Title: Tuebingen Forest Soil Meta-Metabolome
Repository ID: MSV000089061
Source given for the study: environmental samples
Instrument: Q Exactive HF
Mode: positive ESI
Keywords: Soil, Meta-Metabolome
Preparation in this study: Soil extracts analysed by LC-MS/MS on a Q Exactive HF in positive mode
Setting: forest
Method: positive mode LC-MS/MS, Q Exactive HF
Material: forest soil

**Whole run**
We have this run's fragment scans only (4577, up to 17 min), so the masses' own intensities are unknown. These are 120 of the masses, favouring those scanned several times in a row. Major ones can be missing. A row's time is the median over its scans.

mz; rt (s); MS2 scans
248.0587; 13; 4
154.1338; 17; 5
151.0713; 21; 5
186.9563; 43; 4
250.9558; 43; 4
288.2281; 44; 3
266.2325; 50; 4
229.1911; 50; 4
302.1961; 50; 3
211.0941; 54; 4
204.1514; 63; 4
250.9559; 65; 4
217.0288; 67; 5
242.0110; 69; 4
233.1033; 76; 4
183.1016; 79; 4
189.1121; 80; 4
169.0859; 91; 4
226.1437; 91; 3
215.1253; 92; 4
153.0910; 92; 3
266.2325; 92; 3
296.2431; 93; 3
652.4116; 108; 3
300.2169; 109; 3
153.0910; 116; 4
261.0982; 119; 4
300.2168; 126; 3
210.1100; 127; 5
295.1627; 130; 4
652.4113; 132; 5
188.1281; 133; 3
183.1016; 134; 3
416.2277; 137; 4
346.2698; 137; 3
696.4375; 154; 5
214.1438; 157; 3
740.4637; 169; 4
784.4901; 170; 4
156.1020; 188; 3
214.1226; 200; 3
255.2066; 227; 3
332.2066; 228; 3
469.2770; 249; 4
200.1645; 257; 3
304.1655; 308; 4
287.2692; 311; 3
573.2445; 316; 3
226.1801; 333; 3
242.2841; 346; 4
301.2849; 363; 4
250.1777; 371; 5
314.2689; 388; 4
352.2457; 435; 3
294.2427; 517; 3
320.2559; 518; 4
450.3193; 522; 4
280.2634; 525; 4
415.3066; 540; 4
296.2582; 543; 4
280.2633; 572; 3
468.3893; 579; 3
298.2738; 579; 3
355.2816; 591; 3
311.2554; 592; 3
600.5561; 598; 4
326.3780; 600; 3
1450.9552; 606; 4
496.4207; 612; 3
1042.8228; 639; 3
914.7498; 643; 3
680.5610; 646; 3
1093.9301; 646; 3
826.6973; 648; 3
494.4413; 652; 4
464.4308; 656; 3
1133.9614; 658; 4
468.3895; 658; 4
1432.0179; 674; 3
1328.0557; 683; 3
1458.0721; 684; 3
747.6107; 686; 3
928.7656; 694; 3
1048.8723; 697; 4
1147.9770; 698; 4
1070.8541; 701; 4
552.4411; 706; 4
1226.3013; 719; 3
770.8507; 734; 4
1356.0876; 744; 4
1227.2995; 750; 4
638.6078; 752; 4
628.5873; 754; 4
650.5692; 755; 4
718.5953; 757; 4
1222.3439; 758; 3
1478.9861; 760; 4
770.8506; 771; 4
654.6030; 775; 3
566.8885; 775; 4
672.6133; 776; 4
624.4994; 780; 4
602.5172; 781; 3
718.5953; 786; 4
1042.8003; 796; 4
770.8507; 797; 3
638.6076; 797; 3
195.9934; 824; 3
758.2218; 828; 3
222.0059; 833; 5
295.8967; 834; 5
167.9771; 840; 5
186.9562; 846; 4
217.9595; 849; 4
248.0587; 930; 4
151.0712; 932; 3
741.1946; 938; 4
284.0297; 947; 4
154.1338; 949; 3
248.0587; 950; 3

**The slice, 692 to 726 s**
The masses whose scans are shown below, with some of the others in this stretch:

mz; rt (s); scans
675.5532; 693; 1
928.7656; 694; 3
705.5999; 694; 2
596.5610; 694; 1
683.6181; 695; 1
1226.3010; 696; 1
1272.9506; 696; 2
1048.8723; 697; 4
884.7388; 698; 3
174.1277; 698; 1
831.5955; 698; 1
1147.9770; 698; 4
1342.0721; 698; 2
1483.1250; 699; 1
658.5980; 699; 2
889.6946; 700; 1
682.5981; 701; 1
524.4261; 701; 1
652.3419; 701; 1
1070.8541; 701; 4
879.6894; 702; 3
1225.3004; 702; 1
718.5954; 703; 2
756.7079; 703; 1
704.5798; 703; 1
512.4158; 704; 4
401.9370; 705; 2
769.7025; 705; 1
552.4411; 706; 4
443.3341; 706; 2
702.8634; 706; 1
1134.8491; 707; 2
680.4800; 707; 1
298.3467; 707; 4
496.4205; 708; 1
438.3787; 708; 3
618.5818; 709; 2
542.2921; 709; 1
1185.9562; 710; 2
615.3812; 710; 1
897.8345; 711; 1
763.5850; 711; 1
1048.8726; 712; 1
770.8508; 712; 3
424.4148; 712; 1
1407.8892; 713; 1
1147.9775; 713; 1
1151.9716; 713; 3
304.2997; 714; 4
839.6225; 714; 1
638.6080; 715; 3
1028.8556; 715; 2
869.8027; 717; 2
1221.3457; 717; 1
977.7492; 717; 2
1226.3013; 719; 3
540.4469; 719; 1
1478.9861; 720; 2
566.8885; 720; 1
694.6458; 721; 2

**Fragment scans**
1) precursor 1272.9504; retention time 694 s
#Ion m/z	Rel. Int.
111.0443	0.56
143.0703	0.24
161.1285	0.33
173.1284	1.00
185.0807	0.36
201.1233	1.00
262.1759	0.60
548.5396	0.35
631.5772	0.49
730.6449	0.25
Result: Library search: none. No formula scored well. Small ions: 111.0443 C6H7O2+.

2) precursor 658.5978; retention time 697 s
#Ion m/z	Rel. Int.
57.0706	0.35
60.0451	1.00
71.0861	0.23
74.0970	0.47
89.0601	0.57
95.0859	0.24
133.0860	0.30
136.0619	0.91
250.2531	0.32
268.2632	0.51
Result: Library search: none. No formula scored well. Small ions: 136.0619 C5H6N5+, 133.0860 C6H13O3+, 95.0859 C7H11+, 89.0601 C4H9O2+, 74.0970 C4H12N+, 71.0861 C5H11+, 60.0451 C2H6NO+. Commonly read as 136.0619 (protonated adenine), 133.0860 (polyethylene glycol unit), 89.0601 (polyethylene glycol unit), though other structures fit.

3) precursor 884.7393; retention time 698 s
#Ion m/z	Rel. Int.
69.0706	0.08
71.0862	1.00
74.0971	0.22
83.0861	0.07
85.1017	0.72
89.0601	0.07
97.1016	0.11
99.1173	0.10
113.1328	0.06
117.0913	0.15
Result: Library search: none. No formula scored well. Small ions: 117.0913 C6H13O2+, 113.1328 C8H17+, 99.1173 C7H15+, 97.1016 C7H13+, 89.0601 C4H9O2+, 85.1017 C6H13+, 83.0861 C6H11+, 74.0971 C4H12N+, 71.0862 C5H11+, 69.0706 C5H9+.

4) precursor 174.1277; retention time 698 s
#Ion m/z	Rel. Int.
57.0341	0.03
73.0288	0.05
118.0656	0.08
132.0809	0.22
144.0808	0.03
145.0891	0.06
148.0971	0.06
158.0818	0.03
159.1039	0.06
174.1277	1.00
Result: Likely formula C12H15N ([M+H]+, ion C12H16N+).
Peak assignments:
118.0656 = C8H8N+
132.0809 = C9H10N+
144.0808 = C10H10N+
145.0891 = C10H11N+•
159.1039 = C11H13N+•
174.1277 = C12H16N+ precursor
Structure candidates for C12H15N [M+H]+, most likely first:
2,2,4-Trimethyl-1,2-dihydroquinoline, CC1=CC(C)(C)Nc2ccccc21: 44%
none of these: 56%

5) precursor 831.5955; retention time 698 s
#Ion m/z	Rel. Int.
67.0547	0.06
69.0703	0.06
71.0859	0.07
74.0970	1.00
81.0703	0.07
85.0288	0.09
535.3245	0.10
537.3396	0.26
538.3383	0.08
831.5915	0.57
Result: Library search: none. No formula scored well. Small ions: 85.0288 C4H5O2+, 81.0703 C6H9+, 74.0970 C4H12N+, 71.0859 C5H11+, 69.0703 C5H9+, 67.0547 C5H7+.

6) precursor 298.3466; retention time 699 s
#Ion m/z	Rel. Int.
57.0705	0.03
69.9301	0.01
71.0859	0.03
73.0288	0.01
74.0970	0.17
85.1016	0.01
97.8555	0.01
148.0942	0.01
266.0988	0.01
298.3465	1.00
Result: Composition C20H44N+; not identified further.
Peak assignments:
57.0705 = C4H9+
71.0859 = C5H11+
74.0970 = C4H12N+
85.1016 = C6H13+
298.3465 = C20H44N+ precursor

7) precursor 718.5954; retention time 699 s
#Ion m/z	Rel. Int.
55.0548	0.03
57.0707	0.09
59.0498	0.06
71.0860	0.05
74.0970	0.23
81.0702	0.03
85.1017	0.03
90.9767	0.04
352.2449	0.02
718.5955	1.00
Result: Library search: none. No formula scored well. Small ions: 85.1017 C6H13+, 81.0702 C6H9+, 74.0970 C4H12N+, 71.0860 C5H11+, 59.0498 C3H7O+, 55.0548 C4H7+.

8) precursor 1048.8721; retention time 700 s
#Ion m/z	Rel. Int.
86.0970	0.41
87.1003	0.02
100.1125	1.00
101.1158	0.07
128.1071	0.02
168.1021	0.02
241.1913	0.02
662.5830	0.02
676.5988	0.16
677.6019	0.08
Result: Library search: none. No formula scored well. Small ions: 100.1125 C6H14N+, 86.0970 C5H12N+. Commonly read as 86.0970 (leucine or isoleucine immonium), though other structures fit.

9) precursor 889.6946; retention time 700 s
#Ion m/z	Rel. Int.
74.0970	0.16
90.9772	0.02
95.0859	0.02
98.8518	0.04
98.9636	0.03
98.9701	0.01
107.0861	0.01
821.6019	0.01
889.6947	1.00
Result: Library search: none. No formula scored well. Small ions: 107.0861 C8H11+, 95.0859 C7H11+, 74.0970 C4H12N+.

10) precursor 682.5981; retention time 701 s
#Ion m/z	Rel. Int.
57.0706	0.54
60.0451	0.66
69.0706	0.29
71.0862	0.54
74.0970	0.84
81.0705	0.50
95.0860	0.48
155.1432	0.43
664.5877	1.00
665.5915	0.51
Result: Probably Cer 41:2;O5, C41H79NO6, as [M+H]+.
Peak assignments:
57.0706 = C4H9+
60.0451 = C2H6NO+
69.0706 = C5H9+
71.0862 = C5H11+
74.0970 = C4H12N+
81.0705 = C6H9+
95.0860 = C7H11+
155.1432 = C10H19O+
664.5877 = C41H78NO5+

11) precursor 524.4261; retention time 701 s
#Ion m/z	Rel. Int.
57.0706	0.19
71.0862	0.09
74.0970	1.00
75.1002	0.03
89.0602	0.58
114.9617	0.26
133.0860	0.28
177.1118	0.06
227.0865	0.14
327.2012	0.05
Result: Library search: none. No formula scored well. Small ions: 133.0860 C6H13O3+, 89.0602 C4H9O2+, 74.0970 C4H12N+, 71.0862 C5H11+. Commonly read as 133.0860 (polyethylene glycol unit), 89.0602 (polyethylene glycol unit), though other structures fit.

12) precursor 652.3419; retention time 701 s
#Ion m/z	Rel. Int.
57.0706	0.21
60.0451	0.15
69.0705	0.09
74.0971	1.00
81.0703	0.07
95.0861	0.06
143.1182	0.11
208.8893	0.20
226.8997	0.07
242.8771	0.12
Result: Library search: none. No formula scored well. Small ions: 143.1182 C7H15N2O+, 95.0861 C7H11+, 81.0703 C6H9+, 74.0971 C4H12N+, 69.0705 C5H9+.

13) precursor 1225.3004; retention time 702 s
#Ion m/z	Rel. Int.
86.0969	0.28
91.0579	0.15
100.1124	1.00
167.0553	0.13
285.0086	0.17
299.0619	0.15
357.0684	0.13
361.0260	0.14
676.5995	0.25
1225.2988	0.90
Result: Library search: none. No formula scored well. Small ions: 100.1124 C6H14N+, 86.0969 C5H12N+. Commonly read as 86.0969 (leucine or isoleucine immonium), though other structures fit.

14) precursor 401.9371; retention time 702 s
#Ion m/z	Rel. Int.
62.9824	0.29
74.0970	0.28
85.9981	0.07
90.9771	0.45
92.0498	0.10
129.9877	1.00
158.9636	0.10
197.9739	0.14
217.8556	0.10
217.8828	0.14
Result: Likely inorganic or metal-containing ion.

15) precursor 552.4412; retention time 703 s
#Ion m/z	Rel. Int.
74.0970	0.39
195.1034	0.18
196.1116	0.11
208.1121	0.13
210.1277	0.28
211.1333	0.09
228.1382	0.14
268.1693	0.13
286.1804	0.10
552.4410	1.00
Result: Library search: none. No formula scored well. Small ions: 74.0970 C4H12N+.

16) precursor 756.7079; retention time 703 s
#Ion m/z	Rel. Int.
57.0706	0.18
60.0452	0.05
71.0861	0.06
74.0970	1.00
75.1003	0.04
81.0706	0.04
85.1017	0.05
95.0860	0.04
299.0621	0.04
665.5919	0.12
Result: Tentative composition C46H94NO6+.
Peak assignments:
57.0706 = C4H9+
60.0452 = C2H6NO+
71.0861 = C5H11+
74.0970 = C4H12N+
85.1017 = C6H13+
95.0860 = C7H11+

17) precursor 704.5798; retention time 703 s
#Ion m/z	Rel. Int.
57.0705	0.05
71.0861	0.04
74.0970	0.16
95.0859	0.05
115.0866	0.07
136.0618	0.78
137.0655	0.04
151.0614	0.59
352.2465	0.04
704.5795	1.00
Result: Elutes with scan 10, and together they fit one molecule, C41H79NO6, as [M+H]+ there and [M+Na]+ here. Probably Cer 41:2;O5, C41H79NO6, as [M+Na]+. Another ion of the same compound would help confirm this.
Peak assignments:
57.0705 = C4H9+
71.0861 = C5H11+
74.0970 = C4H12N+
95.0859 = C7H11+
136.0618 = C4H10NO4+
151.0614 = C5H11O5+
352.2465 = C18H35NNaO4+
704.5795 = C41H79NNaO6+ precursor

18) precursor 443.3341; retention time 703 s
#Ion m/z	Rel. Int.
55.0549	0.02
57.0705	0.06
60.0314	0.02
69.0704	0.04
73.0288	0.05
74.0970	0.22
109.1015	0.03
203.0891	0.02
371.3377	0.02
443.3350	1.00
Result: Composition C23H48NaO6+; not identified further. Another ion of the same compound would help confirm this.

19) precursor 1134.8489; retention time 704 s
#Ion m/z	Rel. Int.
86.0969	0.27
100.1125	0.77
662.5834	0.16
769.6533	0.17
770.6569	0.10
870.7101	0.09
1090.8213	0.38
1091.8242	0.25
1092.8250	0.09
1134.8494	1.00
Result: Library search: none. No formula scored well. Small ions: 100.1125 C6H14N+, 86.0969 C5H12N+. Commonly read as 86.0969 (leucine or isoleucine immonium), though other structures fit.

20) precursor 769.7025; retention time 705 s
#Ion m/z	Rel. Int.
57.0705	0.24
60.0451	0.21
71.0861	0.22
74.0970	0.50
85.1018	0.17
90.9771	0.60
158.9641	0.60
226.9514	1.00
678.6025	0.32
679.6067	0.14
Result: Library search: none. No formula scored well. Small ions: 85.1018 C6H13+, 74.0970 C4H12N+, 71.0861 C5H11+, 60.0451 C2H6NO+, 57.0705 C4H9+.

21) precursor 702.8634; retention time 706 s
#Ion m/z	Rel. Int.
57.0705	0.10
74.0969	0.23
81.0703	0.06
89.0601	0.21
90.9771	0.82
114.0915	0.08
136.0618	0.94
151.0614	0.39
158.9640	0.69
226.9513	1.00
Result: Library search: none. No formula scored well. Small ions: 136.0618 C5H6N5+, 114.0915 C6H12NO+, 89.0601 C4H9O2+, 81.0703 C6H9+, 74.0969 C4H12N+, 57.0705 C4H9+. Commonly read as 136.0618 (protonated adenine), 89.0601 (polyethylene glycol unit), though other structures fit.

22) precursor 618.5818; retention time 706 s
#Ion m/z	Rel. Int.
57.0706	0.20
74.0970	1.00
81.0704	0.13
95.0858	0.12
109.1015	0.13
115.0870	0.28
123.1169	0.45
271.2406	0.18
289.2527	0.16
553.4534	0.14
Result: Tentative composition C40H76NO3+.
Peak assignments:
57.0706 = C4H9+
81.0704 = C6H9+
95.0858 = C7H11+
109.1015 = C8H13+
123.1169 = C9H15+
289.2527 = C20H33O+

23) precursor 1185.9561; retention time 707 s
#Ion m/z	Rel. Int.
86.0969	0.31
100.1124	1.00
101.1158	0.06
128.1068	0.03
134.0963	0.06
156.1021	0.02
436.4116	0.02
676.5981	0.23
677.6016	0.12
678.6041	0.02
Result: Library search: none. No formula scored well. Small ions: 100.1124 C6H14N+, 86.0969 C5H12N+. Commonly read as 86.0969 (leucine or isoleucine immonium), though other structures fit.

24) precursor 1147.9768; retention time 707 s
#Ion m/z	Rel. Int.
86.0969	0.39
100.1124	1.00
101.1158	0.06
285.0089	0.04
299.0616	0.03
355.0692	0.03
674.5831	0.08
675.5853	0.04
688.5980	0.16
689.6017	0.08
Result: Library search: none. No formula scored well. Small ions: 100.1124 C6H14N+, 86.0969 C5H12N+. Commonly read as 86.0969 (leucine or isoleucine immonium), though other structures fit.

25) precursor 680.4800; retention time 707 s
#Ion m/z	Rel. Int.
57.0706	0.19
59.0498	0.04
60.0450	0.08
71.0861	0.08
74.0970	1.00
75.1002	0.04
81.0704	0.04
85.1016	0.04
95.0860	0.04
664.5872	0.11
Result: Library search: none. Candidate ion formulas, none certain: C42H67NO4P+ 0.42. Small ions: 74.0970 C4H12N+, 71.0861 C5H11+, 60.0450 C2H6NO+.

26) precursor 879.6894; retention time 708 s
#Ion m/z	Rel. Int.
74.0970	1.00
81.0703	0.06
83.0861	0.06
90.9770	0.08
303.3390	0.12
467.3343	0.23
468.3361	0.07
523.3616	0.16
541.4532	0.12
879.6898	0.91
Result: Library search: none. No formula scored well. Small ions: 83.0861 C6H11+, 81.0703 C6H9+, 74.0970 C4H12N+.

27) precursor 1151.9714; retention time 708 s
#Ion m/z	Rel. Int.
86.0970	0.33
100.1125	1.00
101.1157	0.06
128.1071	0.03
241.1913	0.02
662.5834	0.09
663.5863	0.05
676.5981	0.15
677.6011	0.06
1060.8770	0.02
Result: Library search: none. No formula scored well. Small ions: 100.1125 C6H14N+, 86.0970 C5H12N+. Commonly read as 86.0970 (leucine or isoleucine immonium), though other structures fit.

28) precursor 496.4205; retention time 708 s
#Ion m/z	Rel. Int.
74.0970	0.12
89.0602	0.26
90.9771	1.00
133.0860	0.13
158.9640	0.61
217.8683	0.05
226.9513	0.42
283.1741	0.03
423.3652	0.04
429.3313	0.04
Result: Tentative composition C26H58NO7+. Some main peaks are unassigned, so the spectrum may be mixed.

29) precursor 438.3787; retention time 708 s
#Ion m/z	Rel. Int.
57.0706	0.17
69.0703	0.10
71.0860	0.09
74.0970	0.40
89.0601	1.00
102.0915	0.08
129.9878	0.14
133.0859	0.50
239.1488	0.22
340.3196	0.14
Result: Composition C23H52NO6+; not identified further.
Peak assignments:
57.0706 = C4H9+
69.0703 = C5H9+
71.0860 = C5H11+
239.1488 = C10H23O6+

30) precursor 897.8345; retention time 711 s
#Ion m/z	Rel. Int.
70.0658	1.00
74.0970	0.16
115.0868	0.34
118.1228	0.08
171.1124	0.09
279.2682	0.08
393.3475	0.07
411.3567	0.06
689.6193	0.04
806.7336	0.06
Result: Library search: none. No formula scored well. Small ions: 118.1228 C6H16NO+, 115.0868 C5H11N2O+, 74.0970 C4H12N+, 70.0658 C4H8N+. Commonly read as 70.0658 (proline immonium), though other structures fit.

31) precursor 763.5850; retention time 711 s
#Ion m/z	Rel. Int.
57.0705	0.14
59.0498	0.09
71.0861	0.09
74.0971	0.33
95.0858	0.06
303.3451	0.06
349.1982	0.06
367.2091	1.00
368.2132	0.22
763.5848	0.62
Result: Tentative composition C47H80NaO6+.

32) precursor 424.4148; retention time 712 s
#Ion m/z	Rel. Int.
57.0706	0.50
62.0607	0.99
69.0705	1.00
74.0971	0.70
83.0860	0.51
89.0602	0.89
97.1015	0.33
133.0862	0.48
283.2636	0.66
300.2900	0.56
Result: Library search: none. No formula scored well. Small ions: 133.0862 C6H13O3+, 97.1015 C7H13+, 89.0602 C4H9O2+, 83.0860 C6H11+, 74.0971 C4H12N+, 69.0705 C5H9+. Commonly read as 133.0862 (polyethylene glycol unit), 89.0602 (polyethylene glycol unit), though other structures fit.

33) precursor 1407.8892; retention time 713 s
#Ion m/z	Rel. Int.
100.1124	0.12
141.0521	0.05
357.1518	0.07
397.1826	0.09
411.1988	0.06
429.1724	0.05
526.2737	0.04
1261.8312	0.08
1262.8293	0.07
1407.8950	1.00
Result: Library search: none. No formula scored well. Small ions: 100.1124 C6H14N+.

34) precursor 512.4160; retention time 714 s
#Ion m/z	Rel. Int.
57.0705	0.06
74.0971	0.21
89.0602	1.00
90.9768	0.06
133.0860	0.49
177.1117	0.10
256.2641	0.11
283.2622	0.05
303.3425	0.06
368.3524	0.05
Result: Composition C26H58NO8+; not identified further. Class: Organooxygen compounds.
Peak assignments:
57.0705 = C4H9+
89.0602 = C4H9O2+
133.0860 = C6H13O3+
256.2641 = C16H34NO+

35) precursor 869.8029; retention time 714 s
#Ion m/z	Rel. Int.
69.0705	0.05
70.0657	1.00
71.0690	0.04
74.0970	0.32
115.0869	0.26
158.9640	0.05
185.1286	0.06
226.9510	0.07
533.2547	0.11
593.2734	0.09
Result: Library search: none. No formula scored well. Small ions: 115.0869 C5H11N2O+, 74.0970 C4H12N+, 70.0657 C4H8N+. Commonly read as 70.0657 (proline immonium), though other structures fit.

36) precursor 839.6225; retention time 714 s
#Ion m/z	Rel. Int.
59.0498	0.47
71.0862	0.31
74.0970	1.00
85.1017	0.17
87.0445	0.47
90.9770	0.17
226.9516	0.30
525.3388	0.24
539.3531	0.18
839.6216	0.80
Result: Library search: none. No formula scored well. Small ions: 87.0445 C4H7O2+, 85.1017 C6H13+, 74.0970 C4H12N+, 71.0862 C5H11+.

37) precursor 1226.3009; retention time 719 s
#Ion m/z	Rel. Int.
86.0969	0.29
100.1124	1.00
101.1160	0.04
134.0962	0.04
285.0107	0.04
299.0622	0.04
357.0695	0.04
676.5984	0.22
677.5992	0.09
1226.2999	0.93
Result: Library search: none. No formula scored well. Small ions: 100.1124 C6H14N+, 86.0969 C5H12N+. Commonly read as 86.0969 (leucine or isoleucine immonium), though other structures fit.

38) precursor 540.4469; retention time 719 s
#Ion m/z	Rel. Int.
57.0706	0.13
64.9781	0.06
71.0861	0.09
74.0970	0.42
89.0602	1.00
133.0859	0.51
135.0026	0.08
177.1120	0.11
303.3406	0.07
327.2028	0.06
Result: Composition C28H62NO8+; not identified further.
Peak assignments:
57.0706 = C4H9+
71.0861 = C5H11+
327.2028 = C14H31O8+

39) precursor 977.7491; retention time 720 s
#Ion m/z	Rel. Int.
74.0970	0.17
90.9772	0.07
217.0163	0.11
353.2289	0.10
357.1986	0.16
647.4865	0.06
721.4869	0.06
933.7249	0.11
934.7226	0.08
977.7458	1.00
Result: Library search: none. No formula scored well. Small ions: 74.0970 C4H12N+.

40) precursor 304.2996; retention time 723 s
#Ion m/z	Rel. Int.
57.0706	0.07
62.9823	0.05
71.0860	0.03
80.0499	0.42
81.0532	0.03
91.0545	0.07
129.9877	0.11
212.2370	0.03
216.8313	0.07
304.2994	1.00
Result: [M]+ of C21H38N: Cetylpyridinium, CCCCCCCCCCCCCCCC[n+]1ccccc1, or an isomer much like it. Class: Pyridines and derivatives.
Peak assignments:
57.0706 = C4H9+
71.0860 = C5H11+
80.0499 = C5H6N+
91.0545 = C7H7+
304.2994 = C21H38N+ precursor

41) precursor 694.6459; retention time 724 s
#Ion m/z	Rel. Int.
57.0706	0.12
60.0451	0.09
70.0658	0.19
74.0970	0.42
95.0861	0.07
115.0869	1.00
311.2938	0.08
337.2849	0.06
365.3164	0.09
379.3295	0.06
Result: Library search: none. Candidate ion formulas, none certain: C42H84N3O4+ 0.22. Small ions: 115.0869 C5H11N2O+, 95.0861 C7H11+, 74.0970 C4H12N+, 70.0658 C4H8N+. Commonly read as 70.0658 (proline immonium), though other structures fit.

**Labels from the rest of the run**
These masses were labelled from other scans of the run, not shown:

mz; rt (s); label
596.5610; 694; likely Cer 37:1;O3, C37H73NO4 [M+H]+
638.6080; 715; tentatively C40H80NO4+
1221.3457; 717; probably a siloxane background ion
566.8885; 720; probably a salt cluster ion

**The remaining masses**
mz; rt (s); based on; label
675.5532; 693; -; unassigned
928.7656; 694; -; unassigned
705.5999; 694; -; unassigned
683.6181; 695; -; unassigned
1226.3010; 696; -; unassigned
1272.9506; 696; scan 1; unassigned
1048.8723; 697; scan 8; unassigned
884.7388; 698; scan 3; unassigned
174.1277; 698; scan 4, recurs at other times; probably C12H15N [M+H]+ (perhaps background, or a peak's tail)
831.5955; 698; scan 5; unassigned
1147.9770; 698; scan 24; unassigned
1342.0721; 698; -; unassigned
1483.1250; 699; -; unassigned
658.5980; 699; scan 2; unassigned
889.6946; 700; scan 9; unassigned
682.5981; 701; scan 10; likely Cer 41:2;O5, C41H79NO6 [M+H]+
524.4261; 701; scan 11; unassigned
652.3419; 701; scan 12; unassigned
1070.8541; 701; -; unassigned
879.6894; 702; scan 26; unassigned
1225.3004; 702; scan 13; unassigned
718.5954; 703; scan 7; unassigned
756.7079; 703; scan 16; tentatively C46H94NO6+
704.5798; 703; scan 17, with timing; probably [M+Na]+ of the molecule that gives 682.5981 (likely Cer 41:2;O5)
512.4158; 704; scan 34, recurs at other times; C26H58NO8+ (perhaps background, or a peak's tail)
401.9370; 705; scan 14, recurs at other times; probably an inorganic or metal-containing ion (perhaps background, or a peak's tail)
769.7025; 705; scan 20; unassigned
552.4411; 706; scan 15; unassigned
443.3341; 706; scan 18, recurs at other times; probably C23H48NaO6+ (perhaps background, or a peak's tail)
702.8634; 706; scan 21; unassigned
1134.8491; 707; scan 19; unassigned
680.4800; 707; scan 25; unassigned
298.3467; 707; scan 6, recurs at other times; C20H44N+ (perhaps background, or a peak's tail)
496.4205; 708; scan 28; tentatively C26H58NO7+ (the spectrum may be mixed)
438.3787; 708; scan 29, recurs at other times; C23H52NO6+ (perhaps background, or a peak's tail)
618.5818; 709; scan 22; tentatively C40H76NO3+
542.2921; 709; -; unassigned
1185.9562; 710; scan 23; unassigned
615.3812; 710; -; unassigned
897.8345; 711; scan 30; unassigned
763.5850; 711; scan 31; tentatively C47H80NaO6+
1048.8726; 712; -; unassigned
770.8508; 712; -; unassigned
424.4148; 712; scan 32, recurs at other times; unassigned (perhaps background, or a peak's tail)
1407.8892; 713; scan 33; unassigned
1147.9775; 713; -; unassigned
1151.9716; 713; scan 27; unassigned
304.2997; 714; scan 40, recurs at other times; Cetylpyridinium or an isomer, C21H38N [M]+, usually a lab contaminant (perhaps background, or a peak's tail)
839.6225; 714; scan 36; unassigned
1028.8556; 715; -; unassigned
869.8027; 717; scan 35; unassigned
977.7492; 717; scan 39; unassigned
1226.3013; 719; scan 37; unassigned
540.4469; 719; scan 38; C28H62NO8+
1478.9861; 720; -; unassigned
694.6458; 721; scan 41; unassigned

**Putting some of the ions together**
- At 701 s, 2 masses probably come from one molecule, likely Cer 41:2;O5 (C41H79NO6): 682.5981 [M+H]+ and 704.5798 [M+Na]+.